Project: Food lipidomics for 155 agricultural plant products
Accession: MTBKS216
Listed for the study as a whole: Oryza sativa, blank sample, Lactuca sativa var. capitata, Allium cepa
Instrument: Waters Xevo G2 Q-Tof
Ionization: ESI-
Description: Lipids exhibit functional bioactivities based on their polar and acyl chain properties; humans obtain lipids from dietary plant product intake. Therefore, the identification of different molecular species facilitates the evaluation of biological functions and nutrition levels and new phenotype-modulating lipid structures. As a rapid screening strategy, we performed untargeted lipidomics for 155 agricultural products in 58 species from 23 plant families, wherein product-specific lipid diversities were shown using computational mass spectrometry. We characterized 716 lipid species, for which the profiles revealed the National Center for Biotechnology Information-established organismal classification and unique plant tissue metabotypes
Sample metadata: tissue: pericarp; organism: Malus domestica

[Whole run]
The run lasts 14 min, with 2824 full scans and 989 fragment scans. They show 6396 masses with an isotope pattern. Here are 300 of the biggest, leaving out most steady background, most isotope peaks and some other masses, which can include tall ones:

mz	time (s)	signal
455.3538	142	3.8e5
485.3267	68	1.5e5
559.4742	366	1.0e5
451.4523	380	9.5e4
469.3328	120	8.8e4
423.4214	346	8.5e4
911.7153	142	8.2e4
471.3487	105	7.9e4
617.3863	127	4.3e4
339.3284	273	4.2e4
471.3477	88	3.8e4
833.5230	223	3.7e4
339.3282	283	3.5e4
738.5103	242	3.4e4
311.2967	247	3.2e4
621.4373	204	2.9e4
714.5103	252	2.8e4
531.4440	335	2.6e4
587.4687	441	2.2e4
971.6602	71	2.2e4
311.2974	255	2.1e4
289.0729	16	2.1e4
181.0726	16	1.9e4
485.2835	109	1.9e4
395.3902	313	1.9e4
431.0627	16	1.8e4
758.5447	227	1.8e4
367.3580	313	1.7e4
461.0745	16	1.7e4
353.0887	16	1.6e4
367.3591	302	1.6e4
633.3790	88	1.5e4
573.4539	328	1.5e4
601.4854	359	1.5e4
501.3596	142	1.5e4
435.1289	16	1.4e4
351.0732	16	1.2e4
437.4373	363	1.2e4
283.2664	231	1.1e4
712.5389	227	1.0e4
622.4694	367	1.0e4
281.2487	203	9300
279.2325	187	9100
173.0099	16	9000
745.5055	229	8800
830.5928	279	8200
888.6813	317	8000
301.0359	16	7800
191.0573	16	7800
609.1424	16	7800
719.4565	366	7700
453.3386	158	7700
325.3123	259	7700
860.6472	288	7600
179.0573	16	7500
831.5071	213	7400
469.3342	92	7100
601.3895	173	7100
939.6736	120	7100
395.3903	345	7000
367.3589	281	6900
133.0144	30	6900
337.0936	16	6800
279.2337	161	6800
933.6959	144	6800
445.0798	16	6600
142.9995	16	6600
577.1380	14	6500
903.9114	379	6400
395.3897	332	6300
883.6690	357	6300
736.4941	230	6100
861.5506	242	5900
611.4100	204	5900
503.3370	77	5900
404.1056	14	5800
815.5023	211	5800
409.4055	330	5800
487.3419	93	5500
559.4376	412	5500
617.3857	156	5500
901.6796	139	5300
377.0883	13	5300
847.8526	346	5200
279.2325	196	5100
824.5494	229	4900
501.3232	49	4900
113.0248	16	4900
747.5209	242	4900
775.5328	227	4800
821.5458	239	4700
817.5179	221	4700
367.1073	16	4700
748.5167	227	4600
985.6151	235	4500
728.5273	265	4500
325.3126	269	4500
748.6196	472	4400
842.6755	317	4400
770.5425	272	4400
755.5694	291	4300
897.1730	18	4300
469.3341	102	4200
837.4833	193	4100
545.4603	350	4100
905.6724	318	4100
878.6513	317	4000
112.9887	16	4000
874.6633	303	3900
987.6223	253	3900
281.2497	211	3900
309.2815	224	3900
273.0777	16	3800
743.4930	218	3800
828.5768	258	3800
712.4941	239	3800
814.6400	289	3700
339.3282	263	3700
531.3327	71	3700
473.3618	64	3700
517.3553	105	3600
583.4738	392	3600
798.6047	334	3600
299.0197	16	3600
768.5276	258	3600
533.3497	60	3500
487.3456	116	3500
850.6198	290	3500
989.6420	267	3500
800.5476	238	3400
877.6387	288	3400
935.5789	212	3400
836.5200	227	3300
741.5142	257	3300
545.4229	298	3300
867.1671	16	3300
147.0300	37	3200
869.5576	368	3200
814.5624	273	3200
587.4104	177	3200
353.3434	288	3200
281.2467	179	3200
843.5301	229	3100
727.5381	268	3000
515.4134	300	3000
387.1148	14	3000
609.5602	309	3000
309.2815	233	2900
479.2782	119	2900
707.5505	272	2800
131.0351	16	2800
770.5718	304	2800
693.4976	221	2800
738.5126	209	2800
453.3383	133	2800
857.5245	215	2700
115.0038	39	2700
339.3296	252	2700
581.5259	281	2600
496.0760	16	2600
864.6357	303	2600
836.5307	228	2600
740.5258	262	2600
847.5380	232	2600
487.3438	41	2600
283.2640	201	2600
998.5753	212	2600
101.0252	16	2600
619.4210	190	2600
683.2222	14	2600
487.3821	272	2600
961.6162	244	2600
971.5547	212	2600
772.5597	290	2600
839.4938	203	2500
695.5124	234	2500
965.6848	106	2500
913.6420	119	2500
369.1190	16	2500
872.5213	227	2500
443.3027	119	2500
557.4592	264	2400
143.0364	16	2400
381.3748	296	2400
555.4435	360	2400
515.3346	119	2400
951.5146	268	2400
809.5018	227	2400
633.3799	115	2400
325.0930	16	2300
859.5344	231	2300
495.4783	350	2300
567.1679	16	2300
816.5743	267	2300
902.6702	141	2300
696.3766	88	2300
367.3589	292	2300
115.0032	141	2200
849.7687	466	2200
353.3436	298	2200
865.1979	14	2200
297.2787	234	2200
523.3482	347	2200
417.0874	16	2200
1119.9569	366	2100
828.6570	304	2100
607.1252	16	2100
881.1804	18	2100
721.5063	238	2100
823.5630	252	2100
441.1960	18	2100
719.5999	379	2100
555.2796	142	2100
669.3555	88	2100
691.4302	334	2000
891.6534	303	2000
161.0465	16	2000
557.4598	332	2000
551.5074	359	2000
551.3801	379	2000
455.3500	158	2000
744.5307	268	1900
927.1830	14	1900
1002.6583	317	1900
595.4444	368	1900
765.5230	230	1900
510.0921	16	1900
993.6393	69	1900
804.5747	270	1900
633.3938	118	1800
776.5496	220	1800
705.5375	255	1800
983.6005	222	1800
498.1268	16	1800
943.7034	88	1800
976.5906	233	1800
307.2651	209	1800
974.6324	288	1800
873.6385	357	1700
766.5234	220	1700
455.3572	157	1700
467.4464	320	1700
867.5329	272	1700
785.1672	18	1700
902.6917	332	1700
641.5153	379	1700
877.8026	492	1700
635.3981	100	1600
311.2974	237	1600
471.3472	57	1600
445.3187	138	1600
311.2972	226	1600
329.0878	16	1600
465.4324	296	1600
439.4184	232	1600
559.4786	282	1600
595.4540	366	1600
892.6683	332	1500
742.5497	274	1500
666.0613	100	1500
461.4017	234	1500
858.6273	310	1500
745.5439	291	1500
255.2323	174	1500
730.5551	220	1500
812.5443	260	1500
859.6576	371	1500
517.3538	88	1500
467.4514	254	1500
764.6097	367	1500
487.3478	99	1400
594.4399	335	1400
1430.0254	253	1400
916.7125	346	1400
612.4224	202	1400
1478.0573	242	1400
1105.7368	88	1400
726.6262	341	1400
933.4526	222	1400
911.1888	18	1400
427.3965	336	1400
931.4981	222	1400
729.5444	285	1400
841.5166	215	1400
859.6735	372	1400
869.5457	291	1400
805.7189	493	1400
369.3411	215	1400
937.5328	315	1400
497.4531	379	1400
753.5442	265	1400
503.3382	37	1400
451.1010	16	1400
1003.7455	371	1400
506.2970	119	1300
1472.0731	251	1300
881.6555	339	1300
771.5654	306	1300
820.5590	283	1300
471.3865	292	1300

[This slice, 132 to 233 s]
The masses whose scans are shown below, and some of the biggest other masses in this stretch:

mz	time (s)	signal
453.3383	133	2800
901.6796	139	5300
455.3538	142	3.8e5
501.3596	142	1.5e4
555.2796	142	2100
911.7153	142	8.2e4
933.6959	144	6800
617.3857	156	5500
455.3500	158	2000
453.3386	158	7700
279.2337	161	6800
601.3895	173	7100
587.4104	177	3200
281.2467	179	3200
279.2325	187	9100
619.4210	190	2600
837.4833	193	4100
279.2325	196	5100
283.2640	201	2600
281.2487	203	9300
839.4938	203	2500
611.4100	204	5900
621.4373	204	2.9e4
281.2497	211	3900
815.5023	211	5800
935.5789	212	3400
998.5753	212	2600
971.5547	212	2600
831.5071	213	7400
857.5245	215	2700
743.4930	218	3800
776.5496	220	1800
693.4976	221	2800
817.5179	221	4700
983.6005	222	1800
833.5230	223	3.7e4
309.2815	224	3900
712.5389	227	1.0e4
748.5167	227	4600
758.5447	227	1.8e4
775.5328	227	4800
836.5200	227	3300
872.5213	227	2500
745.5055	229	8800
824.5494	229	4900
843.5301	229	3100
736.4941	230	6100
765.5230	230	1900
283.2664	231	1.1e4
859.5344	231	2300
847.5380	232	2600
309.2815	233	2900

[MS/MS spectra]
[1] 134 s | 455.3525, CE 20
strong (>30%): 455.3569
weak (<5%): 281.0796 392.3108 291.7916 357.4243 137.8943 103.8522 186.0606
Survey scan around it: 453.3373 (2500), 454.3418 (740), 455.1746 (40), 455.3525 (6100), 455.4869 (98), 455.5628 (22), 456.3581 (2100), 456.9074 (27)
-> Tentative composition C30H47O3-.

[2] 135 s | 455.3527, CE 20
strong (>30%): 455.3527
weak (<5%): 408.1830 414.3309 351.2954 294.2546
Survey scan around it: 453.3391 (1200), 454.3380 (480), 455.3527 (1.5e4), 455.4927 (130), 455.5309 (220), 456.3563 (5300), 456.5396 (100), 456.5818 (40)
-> Tentative composition C30H47O3-.

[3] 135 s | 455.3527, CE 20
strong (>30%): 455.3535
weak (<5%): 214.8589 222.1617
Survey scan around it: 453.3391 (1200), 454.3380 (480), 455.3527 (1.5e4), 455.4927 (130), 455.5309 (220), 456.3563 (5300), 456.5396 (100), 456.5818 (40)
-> Tentative composition C30H47O3-. This scan alone may not settle the call.

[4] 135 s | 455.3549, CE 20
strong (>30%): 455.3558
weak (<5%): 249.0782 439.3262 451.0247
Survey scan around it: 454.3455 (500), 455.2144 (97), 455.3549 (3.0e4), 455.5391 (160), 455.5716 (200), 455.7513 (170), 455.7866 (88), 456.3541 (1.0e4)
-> Tentative composition C30H47O3-. This scan alone may not settle the call.

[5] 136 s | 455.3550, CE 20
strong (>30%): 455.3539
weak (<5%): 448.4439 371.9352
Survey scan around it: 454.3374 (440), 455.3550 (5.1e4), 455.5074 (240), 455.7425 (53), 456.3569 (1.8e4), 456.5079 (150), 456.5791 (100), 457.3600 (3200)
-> Tentative composition C30H47O3-. This ion alone may not settle the call.

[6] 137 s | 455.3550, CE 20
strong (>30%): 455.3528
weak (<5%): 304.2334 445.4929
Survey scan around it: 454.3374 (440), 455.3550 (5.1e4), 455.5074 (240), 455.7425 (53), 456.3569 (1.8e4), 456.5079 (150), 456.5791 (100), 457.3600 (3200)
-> Tentative composition C30H47O3-. This ion alone may not settle the call.

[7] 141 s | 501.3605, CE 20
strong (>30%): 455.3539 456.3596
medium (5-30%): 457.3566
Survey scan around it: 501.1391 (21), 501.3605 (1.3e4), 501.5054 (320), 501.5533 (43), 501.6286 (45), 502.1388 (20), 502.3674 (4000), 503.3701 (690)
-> Elutes with scan 1, and together they fit one molecule, C30H48O3, as [M-H]- there and [M+HCOO]- here. The ion is then C31H49O5-.
Annotated peaks: 455.3539 = C30H47O3- (loss of CH2O2)

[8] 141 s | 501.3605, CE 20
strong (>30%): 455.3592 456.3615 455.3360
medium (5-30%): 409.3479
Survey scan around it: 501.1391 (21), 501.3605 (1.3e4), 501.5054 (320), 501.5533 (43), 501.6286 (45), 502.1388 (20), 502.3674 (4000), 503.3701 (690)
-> Elutes with scan 1, and the two masses fit one molecule, C30H48O3, as [M-H]- there and [M+HCOO]- here. The ion is then C31H49O5-.
Annotated peaks: 455.3592 = C30H47O3- (loss of CH2O2) | 409.3479 = C29H45O- (loss of C2H4O4)

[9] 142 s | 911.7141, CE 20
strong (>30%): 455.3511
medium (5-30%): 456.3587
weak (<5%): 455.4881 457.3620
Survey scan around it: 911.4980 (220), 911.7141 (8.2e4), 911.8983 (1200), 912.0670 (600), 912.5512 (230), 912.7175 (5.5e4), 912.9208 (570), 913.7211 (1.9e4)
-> Comes out with scan 1, and the two masses fit one molecule, C30H48O3, as [M-H]- there and [2M-H]- here. The ion is then C60H95O6-.
Annotated peaks: 455.4881 = C30H63O2- | 455.3511 = C30H47O3-

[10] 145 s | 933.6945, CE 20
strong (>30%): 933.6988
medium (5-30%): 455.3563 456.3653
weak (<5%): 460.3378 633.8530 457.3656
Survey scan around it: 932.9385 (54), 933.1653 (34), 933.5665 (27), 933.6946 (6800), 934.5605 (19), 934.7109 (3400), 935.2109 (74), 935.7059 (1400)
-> Tentative composition C60H94NaO6-. This ion alone may not settle the call.

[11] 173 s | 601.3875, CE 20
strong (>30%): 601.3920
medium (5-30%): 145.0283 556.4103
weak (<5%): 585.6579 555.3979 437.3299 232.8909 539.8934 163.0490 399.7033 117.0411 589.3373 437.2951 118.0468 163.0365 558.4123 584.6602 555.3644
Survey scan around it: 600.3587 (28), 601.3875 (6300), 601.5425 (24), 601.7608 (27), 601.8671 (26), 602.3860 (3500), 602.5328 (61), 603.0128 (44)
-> Tentative composition C39H53O5-. This scan alone may not settle the call.

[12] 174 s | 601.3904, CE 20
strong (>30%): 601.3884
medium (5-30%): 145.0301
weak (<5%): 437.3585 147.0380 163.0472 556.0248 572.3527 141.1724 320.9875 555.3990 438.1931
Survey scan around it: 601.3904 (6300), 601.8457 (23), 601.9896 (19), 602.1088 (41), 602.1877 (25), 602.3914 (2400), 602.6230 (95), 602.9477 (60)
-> Tentative composition C39H53O5-. This scan alone may not settle the call.

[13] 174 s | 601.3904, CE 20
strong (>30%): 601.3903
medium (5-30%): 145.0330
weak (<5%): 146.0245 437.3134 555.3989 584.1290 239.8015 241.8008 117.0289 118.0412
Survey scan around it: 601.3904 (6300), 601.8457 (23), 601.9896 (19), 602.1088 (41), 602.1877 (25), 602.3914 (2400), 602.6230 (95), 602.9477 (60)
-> Tentative composition C39H53O5-. This scan alone may not settle the call.

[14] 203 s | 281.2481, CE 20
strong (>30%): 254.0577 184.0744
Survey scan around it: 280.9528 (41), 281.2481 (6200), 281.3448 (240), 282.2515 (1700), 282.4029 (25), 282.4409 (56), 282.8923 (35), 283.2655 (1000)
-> Tentative composition C18H33O2-. Possibly formed in the source.

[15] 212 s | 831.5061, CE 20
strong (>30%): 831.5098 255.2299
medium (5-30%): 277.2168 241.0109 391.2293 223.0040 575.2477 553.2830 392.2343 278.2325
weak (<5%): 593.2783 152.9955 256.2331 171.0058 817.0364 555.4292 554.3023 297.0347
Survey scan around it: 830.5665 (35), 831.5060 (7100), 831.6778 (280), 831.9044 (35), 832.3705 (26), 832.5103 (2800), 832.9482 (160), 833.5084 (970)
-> Composition C43H76O13P-; not identified further.
Annotated peaks: 831.5098 = precursor | 593.2783 = C27H46O12P- | 277.2168 = C18H29O2- | 241.0109 = C6H10O8P- | 171.0058 = C3H8O6P- | 152.9955 = C3H6O5P-

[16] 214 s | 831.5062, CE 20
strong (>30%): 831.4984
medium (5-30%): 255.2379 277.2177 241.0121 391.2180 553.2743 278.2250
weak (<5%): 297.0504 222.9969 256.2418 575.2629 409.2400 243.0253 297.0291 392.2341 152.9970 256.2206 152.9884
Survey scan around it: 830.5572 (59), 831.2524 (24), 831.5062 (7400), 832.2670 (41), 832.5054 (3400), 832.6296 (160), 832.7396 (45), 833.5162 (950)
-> Composition C43H76O13P-; not identified further. Class: Glycerophospholipids.
Annotated peaks: 831.4984 = precursor | 575.2629 = C27H44O11P- | 553.2743 = C25H46O11P- | 297.0291 = C12H9O9- | 277.2177 = C18H29O2- | 241.0121 = C6H10O8P- | 152.9970 = C3H6O5P-

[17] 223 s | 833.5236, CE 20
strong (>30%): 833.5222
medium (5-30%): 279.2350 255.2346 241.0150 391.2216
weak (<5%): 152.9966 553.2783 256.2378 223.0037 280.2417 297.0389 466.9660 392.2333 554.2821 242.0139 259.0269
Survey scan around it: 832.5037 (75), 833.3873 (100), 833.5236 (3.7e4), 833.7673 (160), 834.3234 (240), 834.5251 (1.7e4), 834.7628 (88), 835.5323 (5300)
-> Composition C43H78O13P-; not identified further.
Annotated peaks: 833.5222 = precursor | 553.2783 = C25H46O11P- | 279.2350 = C18H31O2- | 259.0269 = C13H7O6- | 255.2346 = C16H31O2- | 152.9966 = C3H6O5P-

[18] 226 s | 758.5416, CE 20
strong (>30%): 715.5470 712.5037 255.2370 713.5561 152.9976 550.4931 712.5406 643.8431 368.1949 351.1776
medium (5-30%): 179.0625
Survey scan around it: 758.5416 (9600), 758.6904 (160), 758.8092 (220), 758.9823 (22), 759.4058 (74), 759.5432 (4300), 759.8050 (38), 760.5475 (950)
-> Composition C41H76NO11-; not identified further. This scan alone may not settle the call. Some main peaks are unassigned, so the spectrum may be mixed.

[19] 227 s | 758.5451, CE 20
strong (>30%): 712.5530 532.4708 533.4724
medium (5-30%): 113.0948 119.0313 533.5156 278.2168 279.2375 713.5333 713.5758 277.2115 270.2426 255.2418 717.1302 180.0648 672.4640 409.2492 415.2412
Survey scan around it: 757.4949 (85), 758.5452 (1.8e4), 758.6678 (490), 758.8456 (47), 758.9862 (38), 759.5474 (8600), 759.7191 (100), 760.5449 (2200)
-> Tentative composition C41H76NO11-. This ion alone may not settle the call.

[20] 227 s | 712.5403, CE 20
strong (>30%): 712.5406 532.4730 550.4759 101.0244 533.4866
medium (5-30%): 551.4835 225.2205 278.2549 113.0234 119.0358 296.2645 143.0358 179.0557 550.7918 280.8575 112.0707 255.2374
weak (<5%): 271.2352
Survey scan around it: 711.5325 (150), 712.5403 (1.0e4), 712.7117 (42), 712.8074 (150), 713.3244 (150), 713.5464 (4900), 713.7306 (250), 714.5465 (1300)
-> Appears at about the same time as scan 18, and together they fit one molecule, C40H75NO9, as [M+HCOO]- there and [M-H]- here. Likely the lipid HexCer 34:2;O3 (C40H75NO9, [M-H]-).
Annotated peaks: 712.5406 = precursor | 551.4835 = C38H63O2- | 532.4730 = C34H62NO3- | 225.2205 = C15H29O- | 179.0557 = C6H11O6- | 143.0358 = C6H7O4- | 119.0358 = C4H7O4- | 113.0234 = C5H5O3- | 101.0244 = C4H5O3-

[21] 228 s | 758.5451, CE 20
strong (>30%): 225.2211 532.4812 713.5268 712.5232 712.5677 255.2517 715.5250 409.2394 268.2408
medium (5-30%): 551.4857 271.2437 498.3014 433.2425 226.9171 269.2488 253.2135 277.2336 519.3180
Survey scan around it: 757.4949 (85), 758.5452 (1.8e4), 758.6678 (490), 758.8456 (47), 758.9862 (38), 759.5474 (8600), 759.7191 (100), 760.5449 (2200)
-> Comes out with scan 20, and together they fit one molecule, C40H75NO9, as [M-H]- there and [M+HCOO]- here. The ion is then C41H76NO11-.
Annotated peaks: 713.5268 = C40H73O10- (loss of CH3NO) | 551.4857 = C38H63O2- | 519.3180 = C26H47O10- | 433.2425 = C21H37O9- | 409.2394 = C26H33O4- | 271.2437 = C20H31- | 269.2488 = C17H33O2- | 225.2211 = C15H29O-

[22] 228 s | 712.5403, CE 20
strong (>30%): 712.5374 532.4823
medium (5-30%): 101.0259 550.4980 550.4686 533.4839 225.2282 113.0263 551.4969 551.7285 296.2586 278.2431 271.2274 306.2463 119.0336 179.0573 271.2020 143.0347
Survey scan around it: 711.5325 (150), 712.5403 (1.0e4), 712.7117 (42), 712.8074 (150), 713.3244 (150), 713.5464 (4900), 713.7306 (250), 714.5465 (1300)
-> Elutes with scan 18, and the two masses fit one molecule, C40H75NO9, as [M+HCOO]- there and [M-H]- here. Likely the lipid HexCer 34:2;O3 (C40H75NO9, [M-H]-).
Annotated peaks: 712.5374 = precursor | 550.4980 = C38H64NO- | 306.2463 = C19H32NO2- | 296.2586 = C18H34NO2- | 271.2274 = C16H31O3- | 179.0573 = C6H11O6- | 143.0347 = C6H7O4- | 119.0336 = C4H7O4- | 113.0263 = C5H5O3- | 101.0259 = C4H5O3-

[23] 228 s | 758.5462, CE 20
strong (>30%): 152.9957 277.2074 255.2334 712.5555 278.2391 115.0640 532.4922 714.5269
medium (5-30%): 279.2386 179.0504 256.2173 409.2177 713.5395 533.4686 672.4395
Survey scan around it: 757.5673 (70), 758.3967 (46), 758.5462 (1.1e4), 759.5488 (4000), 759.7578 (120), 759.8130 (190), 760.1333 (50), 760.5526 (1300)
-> Elutes with scan 20, and together they fit one molecule, C40H75NO9, as [M-H]- there and [M+HCOO]- here. That would make the ion C41H76NO11-.
Annotated peaks: 672.4395 = C35H62NO11- (loss of C6H14) | 409.2177 = C29H29O2- | 255.2334 = C16H31O2- | 179.0504 = C13H7O-

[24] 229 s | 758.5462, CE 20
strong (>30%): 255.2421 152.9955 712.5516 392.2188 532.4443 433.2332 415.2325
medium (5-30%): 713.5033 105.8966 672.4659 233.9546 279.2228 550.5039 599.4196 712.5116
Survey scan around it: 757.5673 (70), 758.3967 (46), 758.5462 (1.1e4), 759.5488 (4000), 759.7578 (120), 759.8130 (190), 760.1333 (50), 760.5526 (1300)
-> Comes out with scan 20, and the two masses fit one molecule, C40H75NO9, as [M-H]- there and [M+HCOO]- here. The ion is then C41H76NO11-.
Annotated peaks: 672.4659 = C36H66NO10- (loss of C5H10O) | 599.4196 = C33H59O9- | 550.5039 = C38H64NO- | 532.4443 = C33H58NO4-

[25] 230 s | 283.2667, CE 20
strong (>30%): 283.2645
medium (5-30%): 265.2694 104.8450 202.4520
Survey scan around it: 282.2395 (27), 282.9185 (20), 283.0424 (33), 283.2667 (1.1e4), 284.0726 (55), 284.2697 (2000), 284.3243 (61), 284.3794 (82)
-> Tentative composition C18H35O2-. Possibly formed in the source.

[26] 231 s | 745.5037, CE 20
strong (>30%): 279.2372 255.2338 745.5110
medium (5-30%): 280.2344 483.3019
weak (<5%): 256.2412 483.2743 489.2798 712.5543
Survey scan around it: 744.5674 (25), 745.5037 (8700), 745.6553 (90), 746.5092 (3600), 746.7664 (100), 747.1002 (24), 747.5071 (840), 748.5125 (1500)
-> Composition C40H74O10P-; not identified further. Some main peaks are unassigned, so the spectrum may be mixed.

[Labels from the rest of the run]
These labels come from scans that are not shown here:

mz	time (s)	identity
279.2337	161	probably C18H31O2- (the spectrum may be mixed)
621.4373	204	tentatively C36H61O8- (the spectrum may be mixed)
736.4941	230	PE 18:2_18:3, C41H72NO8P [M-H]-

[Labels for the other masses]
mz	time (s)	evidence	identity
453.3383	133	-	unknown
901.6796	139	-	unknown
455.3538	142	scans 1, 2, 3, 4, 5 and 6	tentatively C30H47O3-, which with 501.3596 and 911.7153 fits [M-H]- of C30H48O3
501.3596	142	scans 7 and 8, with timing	probably [M+HCOO]- of the molecule that gives 455.3538 (tentatively C30H48O3)
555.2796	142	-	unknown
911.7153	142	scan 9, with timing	probably [2M-H]- of the molecule that gives 455.3538 (tentatively C30H48O3)
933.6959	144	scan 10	tentatively C60H94NaO6-
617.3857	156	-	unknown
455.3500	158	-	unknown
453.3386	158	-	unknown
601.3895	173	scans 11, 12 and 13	tentatively C39H53O5-
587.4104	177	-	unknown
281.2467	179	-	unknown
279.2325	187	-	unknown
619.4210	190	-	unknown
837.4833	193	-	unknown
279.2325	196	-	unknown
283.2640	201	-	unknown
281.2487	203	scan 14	tentatively C18H33O2-
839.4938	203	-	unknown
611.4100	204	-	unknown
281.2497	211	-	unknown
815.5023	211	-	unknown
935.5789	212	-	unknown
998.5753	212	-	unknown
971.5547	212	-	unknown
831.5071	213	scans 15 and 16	C43H76O13P-
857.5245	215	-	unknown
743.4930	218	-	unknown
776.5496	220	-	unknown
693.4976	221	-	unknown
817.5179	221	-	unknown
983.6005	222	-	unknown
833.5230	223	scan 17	C43H78O13P-
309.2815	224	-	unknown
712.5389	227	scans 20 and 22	likely HexCer 34:2;O3, C40H75NO9 [M-H]-
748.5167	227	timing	probably [M+Cl]- of the molecule that gives 712.5389 (likely HexCer 34:2;O3)
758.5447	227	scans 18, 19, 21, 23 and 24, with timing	probably [M+HCOO]- of the molecule that gives 712.5389 (likely HexCer 34:2;O3)
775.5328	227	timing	probably [M+NO3]- of the molecule that gives 712.5389 (likely HexCer 34:2;O3)
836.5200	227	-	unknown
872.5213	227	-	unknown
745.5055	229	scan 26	probably C40H74O10P- (the spectrum may be mixed)
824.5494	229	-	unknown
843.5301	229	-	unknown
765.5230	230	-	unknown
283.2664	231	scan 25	tentatively C18H35O2-
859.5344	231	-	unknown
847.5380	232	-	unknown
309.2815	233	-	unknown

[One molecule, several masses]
- At 142 s, 3 masses probably come from one molecule, C30H48O3: 455.3538 [M-H]-, 501.3596 [M+HCOO]- and 911.7153 [2M-H]-.
- At 227 s, 4 masses probably come from one molecule, likely HexCer 34:2;O3 (C40H75NO9): 712.5389 [M-H]-, 758.5447 [M+HCOO]-, 748.5167 [M+Cl]- and 775.5328 [M+NO3]-.